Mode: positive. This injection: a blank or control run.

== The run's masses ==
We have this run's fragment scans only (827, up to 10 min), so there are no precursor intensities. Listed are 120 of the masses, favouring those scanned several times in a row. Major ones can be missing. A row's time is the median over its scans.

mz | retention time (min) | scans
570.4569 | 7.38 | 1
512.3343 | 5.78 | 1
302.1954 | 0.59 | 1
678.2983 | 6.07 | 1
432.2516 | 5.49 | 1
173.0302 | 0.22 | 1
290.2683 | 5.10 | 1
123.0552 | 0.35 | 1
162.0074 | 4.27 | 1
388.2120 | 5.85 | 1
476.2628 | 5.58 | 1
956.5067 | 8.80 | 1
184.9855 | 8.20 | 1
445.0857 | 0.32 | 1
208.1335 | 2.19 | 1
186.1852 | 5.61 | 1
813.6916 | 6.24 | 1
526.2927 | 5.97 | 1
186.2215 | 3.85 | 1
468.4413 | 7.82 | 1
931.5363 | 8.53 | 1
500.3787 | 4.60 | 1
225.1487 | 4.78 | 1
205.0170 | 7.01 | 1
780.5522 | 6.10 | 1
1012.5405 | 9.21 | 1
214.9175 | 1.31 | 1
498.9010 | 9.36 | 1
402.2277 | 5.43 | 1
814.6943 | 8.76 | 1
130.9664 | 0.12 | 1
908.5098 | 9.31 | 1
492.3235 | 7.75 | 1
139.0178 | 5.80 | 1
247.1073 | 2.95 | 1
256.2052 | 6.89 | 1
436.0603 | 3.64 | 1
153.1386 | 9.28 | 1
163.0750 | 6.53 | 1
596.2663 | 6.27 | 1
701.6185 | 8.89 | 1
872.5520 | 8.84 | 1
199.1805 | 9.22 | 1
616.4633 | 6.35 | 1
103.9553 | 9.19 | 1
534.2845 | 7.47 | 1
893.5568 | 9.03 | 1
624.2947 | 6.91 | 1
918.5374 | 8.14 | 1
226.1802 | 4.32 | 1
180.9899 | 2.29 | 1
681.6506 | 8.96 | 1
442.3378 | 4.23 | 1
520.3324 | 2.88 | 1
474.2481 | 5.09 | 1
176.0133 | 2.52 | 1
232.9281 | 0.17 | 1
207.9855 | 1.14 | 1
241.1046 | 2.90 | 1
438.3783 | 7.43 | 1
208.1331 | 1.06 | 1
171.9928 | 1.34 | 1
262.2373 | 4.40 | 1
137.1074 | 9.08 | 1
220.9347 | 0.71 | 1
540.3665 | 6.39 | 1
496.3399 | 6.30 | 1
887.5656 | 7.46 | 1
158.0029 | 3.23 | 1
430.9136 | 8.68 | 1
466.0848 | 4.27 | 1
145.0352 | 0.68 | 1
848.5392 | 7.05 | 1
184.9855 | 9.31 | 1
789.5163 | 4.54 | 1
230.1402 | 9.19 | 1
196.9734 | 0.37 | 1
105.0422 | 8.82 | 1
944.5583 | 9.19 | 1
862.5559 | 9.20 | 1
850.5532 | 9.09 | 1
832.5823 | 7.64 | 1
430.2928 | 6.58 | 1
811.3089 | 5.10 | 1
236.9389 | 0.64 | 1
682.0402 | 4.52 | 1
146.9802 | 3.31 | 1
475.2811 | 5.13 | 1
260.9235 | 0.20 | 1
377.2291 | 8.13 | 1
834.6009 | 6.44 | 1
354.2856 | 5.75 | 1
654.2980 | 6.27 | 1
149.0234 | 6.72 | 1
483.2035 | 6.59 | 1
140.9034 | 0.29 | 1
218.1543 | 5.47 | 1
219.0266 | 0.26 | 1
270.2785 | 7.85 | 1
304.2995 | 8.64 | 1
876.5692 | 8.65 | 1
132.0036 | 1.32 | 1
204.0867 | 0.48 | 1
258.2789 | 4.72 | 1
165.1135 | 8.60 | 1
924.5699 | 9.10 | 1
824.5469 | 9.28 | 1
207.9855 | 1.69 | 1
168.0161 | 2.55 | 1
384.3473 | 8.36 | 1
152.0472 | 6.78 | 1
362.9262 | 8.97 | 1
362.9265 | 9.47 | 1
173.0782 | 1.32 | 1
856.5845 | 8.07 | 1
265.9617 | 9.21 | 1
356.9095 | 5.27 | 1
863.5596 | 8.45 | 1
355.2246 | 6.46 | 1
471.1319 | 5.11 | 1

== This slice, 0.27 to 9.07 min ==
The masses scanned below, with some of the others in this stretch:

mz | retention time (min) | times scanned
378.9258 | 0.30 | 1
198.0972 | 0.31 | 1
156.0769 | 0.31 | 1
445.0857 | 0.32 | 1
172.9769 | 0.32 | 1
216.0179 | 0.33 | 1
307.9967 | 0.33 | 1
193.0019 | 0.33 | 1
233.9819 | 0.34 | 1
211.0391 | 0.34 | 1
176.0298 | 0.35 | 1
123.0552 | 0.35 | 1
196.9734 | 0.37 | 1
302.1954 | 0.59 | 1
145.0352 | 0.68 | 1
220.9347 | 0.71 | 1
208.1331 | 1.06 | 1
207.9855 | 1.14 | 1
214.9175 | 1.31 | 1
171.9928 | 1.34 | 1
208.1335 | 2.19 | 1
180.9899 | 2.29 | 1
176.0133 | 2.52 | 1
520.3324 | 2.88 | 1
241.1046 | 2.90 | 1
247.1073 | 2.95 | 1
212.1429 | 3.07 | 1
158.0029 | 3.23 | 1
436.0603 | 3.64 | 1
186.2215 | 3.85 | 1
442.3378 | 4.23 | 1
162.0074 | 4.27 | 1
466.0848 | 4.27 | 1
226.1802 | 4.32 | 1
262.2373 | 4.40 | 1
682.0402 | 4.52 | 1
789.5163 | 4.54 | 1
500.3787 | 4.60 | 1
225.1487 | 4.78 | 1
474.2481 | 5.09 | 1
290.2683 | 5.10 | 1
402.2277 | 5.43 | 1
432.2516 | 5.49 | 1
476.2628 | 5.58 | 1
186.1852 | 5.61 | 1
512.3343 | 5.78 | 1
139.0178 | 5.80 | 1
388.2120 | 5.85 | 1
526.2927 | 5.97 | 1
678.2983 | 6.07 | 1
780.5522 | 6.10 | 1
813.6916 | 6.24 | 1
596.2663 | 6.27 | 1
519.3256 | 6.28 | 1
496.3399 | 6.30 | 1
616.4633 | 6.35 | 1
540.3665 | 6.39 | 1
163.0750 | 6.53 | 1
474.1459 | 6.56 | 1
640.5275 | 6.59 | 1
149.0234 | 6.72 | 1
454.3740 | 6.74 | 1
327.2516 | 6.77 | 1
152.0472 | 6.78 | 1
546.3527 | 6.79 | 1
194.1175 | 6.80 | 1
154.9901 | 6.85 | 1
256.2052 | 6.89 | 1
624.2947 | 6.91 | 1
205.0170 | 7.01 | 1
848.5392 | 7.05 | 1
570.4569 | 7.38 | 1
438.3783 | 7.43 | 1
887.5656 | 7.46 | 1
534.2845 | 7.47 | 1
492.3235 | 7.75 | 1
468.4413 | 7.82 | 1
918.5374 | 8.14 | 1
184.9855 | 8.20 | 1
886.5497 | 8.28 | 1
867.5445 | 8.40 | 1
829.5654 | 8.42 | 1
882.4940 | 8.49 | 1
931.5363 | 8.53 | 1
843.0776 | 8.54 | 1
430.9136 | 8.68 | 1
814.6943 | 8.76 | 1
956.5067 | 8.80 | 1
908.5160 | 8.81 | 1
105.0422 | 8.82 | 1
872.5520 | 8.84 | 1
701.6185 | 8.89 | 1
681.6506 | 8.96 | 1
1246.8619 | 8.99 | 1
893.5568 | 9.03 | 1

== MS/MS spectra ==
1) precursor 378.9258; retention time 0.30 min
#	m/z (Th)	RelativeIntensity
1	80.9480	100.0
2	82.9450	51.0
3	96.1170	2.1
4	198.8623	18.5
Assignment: Likely inorganic or metal-containing ion.

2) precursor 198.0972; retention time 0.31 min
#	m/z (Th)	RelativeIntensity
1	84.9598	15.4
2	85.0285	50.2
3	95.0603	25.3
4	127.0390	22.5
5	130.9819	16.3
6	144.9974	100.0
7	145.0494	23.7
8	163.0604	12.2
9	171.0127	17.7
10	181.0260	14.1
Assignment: Tentative composition C6H16NO6+. Some main peaks are unassigned, so the spectrum may be mixed.

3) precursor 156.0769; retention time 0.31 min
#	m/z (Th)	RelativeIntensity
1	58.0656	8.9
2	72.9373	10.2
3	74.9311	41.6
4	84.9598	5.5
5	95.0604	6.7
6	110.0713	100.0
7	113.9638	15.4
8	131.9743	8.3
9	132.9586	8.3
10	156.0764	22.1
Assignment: Likely histidine, NC(Cc1c[nH]cn1)C(=O)O (C6H9N3O2, [M+H]+). Likely class: Carboxylic acids and derivatives.
Chance of each structure for C6H9N3O2 [M+H]+: 0.86 histidine, NC(Cc1c[nH]cn1)C(=O)O; 0.14 not listed
Peak assignments: m/z 58.0656 C3H8N+ (C3H2N2O2 lost); m/z 95.0604 C5H7N2+ (CH3NO2 lost); m/z 110.0713 C5H8N3+ histidine immonium; m/z 156.0764 precursor

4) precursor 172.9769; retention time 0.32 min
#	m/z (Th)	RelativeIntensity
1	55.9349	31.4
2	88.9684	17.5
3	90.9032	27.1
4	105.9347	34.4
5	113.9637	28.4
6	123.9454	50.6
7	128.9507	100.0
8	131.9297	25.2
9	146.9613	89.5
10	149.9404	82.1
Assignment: Likely inorganic or metal-containing ion.

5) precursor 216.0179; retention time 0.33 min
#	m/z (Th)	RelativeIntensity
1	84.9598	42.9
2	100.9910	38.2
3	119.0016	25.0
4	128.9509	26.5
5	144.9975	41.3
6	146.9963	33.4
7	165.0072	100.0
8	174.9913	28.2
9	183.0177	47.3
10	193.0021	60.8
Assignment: Reads as calcium adduct ion (CaC6H10NO5+).

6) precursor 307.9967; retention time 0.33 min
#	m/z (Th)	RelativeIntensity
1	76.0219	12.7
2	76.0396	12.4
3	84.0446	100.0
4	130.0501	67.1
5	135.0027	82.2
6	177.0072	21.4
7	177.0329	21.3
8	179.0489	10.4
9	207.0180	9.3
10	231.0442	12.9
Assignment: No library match. No formula scored well.

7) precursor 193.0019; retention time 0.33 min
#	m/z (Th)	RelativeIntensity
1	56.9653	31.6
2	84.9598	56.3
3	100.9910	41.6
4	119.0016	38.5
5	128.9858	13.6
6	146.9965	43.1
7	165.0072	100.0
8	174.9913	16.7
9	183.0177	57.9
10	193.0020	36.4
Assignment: Reads as calcium adduct ion (CaC4H9O6+).

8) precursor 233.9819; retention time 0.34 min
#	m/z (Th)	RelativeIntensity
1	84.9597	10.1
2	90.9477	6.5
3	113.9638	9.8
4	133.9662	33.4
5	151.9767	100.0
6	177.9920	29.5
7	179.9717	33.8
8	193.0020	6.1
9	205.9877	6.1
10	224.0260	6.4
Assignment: Likely inorganic or metal-containing ion.

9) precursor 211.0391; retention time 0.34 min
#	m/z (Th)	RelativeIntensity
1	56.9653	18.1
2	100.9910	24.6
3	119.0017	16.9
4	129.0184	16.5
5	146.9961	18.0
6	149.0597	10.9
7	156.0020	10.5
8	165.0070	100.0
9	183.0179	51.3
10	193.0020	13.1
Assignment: Reads as calcium adduct ion (CaC7H11N2O3+).

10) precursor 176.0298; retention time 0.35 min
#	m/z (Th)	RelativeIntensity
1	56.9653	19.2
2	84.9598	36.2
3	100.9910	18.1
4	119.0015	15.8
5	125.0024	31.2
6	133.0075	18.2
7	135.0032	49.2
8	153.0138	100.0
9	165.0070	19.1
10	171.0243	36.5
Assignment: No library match. No formula scored well.

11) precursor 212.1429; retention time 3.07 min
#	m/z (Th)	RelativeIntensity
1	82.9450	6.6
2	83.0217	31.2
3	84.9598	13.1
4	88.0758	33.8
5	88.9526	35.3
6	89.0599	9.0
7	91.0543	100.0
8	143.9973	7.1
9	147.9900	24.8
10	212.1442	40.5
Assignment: Composition C15H18N+; not identified further. A better scan would help confirm this.

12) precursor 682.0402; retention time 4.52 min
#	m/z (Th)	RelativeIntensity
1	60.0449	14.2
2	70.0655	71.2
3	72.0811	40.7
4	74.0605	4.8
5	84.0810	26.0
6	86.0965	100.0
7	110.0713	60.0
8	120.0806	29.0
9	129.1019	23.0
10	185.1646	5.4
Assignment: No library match. No formula scored well.

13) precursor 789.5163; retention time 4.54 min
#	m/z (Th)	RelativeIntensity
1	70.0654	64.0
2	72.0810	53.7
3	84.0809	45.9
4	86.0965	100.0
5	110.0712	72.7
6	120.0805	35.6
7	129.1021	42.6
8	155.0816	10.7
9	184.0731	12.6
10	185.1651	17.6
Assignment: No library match. No formula scored well.

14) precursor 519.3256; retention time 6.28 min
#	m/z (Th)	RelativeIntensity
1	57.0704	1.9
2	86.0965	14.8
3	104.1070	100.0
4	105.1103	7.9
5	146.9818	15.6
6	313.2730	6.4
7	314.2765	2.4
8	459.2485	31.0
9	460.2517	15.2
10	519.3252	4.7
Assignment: Tentatively the lipid LPC 16:0 (C24H50NO7P, [M+Na]+). The selected precursor is its M+1 isotope peak.

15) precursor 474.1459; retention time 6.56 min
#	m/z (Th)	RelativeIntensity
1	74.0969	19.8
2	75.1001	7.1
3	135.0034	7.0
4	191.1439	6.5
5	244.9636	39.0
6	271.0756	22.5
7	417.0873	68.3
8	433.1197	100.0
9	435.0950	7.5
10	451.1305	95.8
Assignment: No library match. No formula scored well.

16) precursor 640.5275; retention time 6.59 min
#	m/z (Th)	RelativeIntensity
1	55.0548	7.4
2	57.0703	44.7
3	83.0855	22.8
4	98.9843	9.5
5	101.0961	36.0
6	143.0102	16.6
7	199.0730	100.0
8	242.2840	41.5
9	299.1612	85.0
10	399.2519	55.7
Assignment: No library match. Candidate ion formulas, none certain: C34H75NO7P+, score 0.11.

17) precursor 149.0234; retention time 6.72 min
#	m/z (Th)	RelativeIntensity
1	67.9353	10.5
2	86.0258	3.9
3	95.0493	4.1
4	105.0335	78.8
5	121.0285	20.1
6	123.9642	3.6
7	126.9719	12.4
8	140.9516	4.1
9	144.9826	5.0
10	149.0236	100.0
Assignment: Tentative composition C8H5O3+. May be an in-source fragment.
Peak assignments: m/z 105.0335 C7H5O+ (CO2 lost); m/z 121.0285 C7H5O2+ (CO lost); m/z 149.0236 precursor

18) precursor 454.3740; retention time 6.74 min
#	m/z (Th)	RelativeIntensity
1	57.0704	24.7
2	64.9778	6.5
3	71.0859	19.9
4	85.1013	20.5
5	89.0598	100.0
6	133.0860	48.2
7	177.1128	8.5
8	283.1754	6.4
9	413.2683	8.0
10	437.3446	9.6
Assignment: Tentatively CCCCCCCCCCCOCCOCCOCCOCCOCCOCCO or a related isomer (C23H48O7, [M+NH4]+).
Peak assignments: m/z 57.0704 C4H9+; m/z 71.0859 C5H11+; m/z 85.1013 C6H13+; m/z 89.0598 C4H9O2+; m/z 133.0860 C6H13O3+; m/z 177.1128 C8H17O4+; m/z 283.1754 C12H27O7+ (C11H25N lost)

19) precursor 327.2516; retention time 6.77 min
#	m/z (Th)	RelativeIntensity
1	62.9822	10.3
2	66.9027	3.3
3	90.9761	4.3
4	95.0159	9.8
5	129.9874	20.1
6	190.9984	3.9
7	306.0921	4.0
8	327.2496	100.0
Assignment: Tentative composition C17H36NaO4+. Another ion of the same compound would help confirm this.

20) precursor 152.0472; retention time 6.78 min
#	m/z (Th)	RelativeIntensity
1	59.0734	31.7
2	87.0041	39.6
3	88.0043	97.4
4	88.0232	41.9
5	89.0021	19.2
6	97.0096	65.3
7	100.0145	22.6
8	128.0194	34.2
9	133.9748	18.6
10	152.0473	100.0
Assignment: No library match. No formula scored well.

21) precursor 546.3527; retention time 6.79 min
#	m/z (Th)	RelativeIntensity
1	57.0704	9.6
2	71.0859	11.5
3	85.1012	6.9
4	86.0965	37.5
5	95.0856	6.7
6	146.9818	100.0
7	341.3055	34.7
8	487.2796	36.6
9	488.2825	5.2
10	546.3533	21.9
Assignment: Likely formula C26H54NO7P ([M+Na]+, ion C26H54NNaO7P+).
Peak assignments: m/z 57.0704 C4H9+; m/z 71.0859 C5H11+; m/z 85.1012 C6H13+; m/z 86.0965 C5H12N+; m/z 95.0856 C7H11+; m/z 146.9818 C2H5NaO4P+; m/z 341.3055 C21H41O3+; m/z 487.2796 C23H45NaO7P+ (C3H9N lost); m/z 546.3533 precursor

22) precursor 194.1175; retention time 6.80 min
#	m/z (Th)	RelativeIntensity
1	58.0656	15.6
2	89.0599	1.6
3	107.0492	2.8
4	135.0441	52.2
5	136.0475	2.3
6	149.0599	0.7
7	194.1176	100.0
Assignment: Tentatively (4-carboxyphenyl)methyl-trimethylazanium, C[N+](C)(C)Cc1ccc(C(=O)O)cc1 (C11H16NO2, [M]+).
Chance of each structure for C11H16NO2 [M]+: 0.58 (4-carboxyphenyl)methyl-trimethylazanium, C[N+](C)(C)Cc1ccc(C(=O)O)cc1; 0.06 (3-carboxyphenyl)methyl-trimethylazanium, C[N+](C)(C)Cc1cccc(C(=O)O)c1; 0.36 not listed
Peak assignments: m/z 58.0656 C3H8N+ (C8H8O2 lost); m/z 107.0492 C7H7O+ (C4H9NO lost); m/z 135.0441 C8H7O2+ (C3H9N lost); m/z 194.1176 precursor

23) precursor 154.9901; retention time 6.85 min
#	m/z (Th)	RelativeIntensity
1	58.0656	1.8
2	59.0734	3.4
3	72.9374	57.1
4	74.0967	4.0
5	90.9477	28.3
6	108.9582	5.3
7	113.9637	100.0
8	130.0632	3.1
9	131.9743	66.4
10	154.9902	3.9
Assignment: Likely inorganic or metal-containing ion.

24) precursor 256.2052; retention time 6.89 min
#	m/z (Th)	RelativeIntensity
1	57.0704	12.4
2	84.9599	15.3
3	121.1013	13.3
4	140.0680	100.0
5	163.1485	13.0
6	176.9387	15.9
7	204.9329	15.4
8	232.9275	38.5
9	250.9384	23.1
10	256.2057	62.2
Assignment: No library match. No formula scored well.

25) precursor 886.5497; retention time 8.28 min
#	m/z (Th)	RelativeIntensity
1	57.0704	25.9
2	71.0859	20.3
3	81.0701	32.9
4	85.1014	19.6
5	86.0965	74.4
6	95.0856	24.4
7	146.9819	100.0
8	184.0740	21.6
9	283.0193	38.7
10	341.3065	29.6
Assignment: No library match. No formula scored well.

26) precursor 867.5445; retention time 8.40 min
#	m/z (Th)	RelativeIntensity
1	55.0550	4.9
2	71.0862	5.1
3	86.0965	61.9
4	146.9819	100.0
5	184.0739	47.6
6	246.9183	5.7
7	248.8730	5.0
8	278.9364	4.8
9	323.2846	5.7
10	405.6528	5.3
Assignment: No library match. No formula scored well.

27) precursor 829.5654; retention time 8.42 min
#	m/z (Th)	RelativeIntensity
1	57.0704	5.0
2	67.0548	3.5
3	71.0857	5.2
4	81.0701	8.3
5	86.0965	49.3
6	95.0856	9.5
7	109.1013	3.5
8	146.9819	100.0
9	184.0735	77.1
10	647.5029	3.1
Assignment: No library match. No formula scored well.

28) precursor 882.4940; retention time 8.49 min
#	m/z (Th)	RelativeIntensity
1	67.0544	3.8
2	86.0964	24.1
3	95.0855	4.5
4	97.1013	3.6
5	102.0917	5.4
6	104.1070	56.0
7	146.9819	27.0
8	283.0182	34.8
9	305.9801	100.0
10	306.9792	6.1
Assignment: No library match. No formula scored well.

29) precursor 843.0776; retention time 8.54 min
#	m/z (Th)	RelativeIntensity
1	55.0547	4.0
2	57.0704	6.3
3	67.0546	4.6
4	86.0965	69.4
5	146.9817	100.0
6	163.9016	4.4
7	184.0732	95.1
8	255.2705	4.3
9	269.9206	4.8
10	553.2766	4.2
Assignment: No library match. No formula scored well.

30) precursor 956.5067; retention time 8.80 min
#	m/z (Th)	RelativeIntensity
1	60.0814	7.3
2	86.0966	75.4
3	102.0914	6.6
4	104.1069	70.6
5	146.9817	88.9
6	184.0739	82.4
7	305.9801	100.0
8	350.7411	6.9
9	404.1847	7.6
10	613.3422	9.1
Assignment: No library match. No formula scored well.

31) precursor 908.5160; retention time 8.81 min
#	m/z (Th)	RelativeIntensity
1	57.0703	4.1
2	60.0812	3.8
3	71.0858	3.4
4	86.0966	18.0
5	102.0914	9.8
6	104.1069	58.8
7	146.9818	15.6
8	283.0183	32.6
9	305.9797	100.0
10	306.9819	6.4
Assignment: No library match. No formula scored well.

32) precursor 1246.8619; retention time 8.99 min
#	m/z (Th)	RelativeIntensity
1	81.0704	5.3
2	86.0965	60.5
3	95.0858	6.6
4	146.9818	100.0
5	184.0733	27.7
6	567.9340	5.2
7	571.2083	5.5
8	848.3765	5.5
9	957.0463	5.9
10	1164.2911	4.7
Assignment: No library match. No formula scored well.

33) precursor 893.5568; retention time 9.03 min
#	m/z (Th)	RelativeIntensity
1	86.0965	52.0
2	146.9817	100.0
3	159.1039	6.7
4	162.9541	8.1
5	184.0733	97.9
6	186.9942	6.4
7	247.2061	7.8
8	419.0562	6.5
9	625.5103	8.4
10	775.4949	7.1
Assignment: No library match. No formula scored well.

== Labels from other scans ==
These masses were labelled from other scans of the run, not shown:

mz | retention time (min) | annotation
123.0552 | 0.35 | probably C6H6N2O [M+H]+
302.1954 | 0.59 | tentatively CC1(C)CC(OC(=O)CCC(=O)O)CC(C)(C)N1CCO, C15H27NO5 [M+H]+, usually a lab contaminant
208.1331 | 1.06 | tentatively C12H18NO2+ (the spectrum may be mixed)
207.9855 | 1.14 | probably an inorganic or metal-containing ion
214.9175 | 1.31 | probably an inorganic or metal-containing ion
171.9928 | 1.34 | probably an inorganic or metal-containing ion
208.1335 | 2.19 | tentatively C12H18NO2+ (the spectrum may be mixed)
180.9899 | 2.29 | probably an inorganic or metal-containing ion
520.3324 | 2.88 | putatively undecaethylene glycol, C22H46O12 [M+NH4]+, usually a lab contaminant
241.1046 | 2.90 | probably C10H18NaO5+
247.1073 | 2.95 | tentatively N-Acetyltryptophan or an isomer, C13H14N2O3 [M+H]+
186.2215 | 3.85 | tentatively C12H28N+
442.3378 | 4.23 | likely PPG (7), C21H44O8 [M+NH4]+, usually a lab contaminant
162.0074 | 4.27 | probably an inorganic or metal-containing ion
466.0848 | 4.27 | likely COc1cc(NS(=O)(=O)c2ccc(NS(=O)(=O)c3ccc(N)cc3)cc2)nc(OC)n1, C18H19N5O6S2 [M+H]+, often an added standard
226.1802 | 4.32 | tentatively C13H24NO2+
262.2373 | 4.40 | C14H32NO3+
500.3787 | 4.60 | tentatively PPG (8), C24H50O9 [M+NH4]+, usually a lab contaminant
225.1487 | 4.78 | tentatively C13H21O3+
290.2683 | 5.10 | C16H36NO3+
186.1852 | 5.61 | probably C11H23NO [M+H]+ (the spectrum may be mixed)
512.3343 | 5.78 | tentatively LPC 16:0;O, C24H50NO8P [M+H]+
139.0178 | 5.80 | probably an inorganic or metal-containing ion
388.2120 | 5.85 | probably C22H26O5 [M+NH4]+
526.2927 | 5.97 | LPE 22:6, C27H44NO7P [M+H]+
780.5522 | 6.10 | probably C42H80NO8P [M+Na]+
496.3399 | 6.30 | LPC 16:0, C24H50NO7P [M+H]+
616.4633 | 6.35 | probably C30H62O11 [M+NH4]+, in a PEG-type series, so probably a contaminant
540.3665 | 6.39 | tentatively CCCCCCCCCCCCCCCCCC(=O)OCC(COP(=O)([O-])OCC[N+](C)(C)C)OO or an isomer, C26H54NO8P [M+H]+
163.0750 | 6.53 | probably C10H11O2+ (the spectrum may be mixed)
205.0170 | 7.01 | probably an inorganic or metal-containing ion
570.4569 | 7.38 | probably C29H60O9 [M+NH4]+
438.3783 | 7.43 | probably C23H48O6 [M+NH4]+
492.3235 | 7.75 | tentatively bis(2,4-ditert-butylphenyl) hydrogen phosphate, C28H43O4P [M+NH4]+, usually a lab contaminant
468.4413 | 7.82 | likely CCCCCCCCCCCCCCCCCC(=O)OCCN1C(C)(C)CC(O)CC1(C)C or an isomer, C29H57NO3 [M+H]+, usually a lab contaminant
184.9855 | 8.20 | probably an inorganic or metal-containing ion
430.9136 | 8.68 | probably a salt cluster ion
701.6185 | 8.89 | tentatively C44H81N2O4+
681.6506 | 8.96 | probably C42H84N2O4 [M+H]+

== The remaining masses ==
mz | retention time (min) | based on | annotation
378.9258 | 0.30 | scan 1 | probably an inorganic or metal-containing ion
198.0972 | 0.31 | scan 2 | tentatively C6H16NO6+ (the spectrum may be mixed)
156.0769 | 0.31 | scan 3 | likely histidine, C6H9N3O2 [M+H]+
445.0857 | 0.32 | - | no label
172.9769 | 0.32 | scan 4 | probably an inorganic or metal-containing ion
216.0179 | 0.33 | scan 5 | probably a calcium adduct ion
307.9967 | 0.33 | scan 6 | no label
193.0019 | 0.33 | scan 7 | probably a calcium adduct ion
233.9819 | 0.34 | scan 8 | probably an inorganic or metal-containing ion
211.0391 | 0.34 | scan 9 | probably a calcium adduct ion
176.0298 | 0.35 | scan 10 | no label
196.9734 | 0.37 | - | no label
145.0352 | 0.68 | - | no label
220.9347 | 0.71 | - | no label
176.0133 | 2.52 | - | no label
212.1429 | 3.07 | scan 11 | probably C15H18N+
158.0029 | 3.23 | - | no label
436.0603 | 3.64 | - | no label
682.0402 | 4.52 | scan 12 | no label
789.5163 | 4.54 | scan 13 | no label
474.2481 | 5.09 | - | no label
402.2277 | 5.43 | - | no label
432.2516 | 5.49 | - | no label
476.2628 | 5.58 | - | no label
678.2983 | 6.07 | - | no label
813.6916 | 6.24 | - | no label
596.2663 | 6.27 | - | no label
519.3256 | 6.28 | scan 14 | perhaps an isotope peak of C24H50NNaO7P+
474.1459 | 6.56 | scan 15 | no label
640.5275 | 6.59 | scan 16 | no label
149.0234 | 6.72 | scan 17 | tentatively C8H5O3+
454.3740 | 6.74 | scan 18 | tentatively CCCCCCCCCCCOCCOCCOCCOCCOCCOCCO or an isomer, C23H48O7 [M+NH4]+, usually a lab contaminant
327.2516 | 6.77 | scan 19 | tentatively C17H36NaO4+
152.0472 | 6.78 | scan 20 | no label
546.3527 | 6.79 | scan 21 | probably C26H54NO7P [M+Na]+
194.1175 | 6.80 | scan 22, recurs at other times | tentatively (4-carboxyphenyl)methyl-trimethylazanium, C11H16NO2 [M]+, usually a lab contaminant (perhaps background, or a peak's tail)
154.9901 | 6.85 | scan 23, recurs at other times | probably an inorganic or metal-containing ion (perhaps background, or a peak's tail)
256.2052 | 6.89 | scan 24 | no label
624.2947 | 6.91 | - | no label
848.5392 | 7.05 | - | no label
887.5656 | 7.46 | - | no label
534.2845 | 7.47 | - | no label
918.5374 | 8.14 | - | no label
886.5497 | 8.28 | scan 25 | no label
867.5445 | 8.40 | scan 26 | no label
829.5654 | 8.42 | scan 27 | no label
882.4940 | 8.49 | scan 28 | no label
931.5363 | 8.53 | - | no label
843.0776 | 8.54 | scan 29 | no label
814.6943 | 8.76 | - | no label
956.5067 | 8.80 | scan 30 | no label
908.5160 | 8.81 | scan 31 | no label
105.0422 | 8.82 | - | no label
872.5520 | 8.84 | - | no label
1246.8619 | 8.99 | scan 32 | no label
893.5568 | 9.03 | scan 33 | no label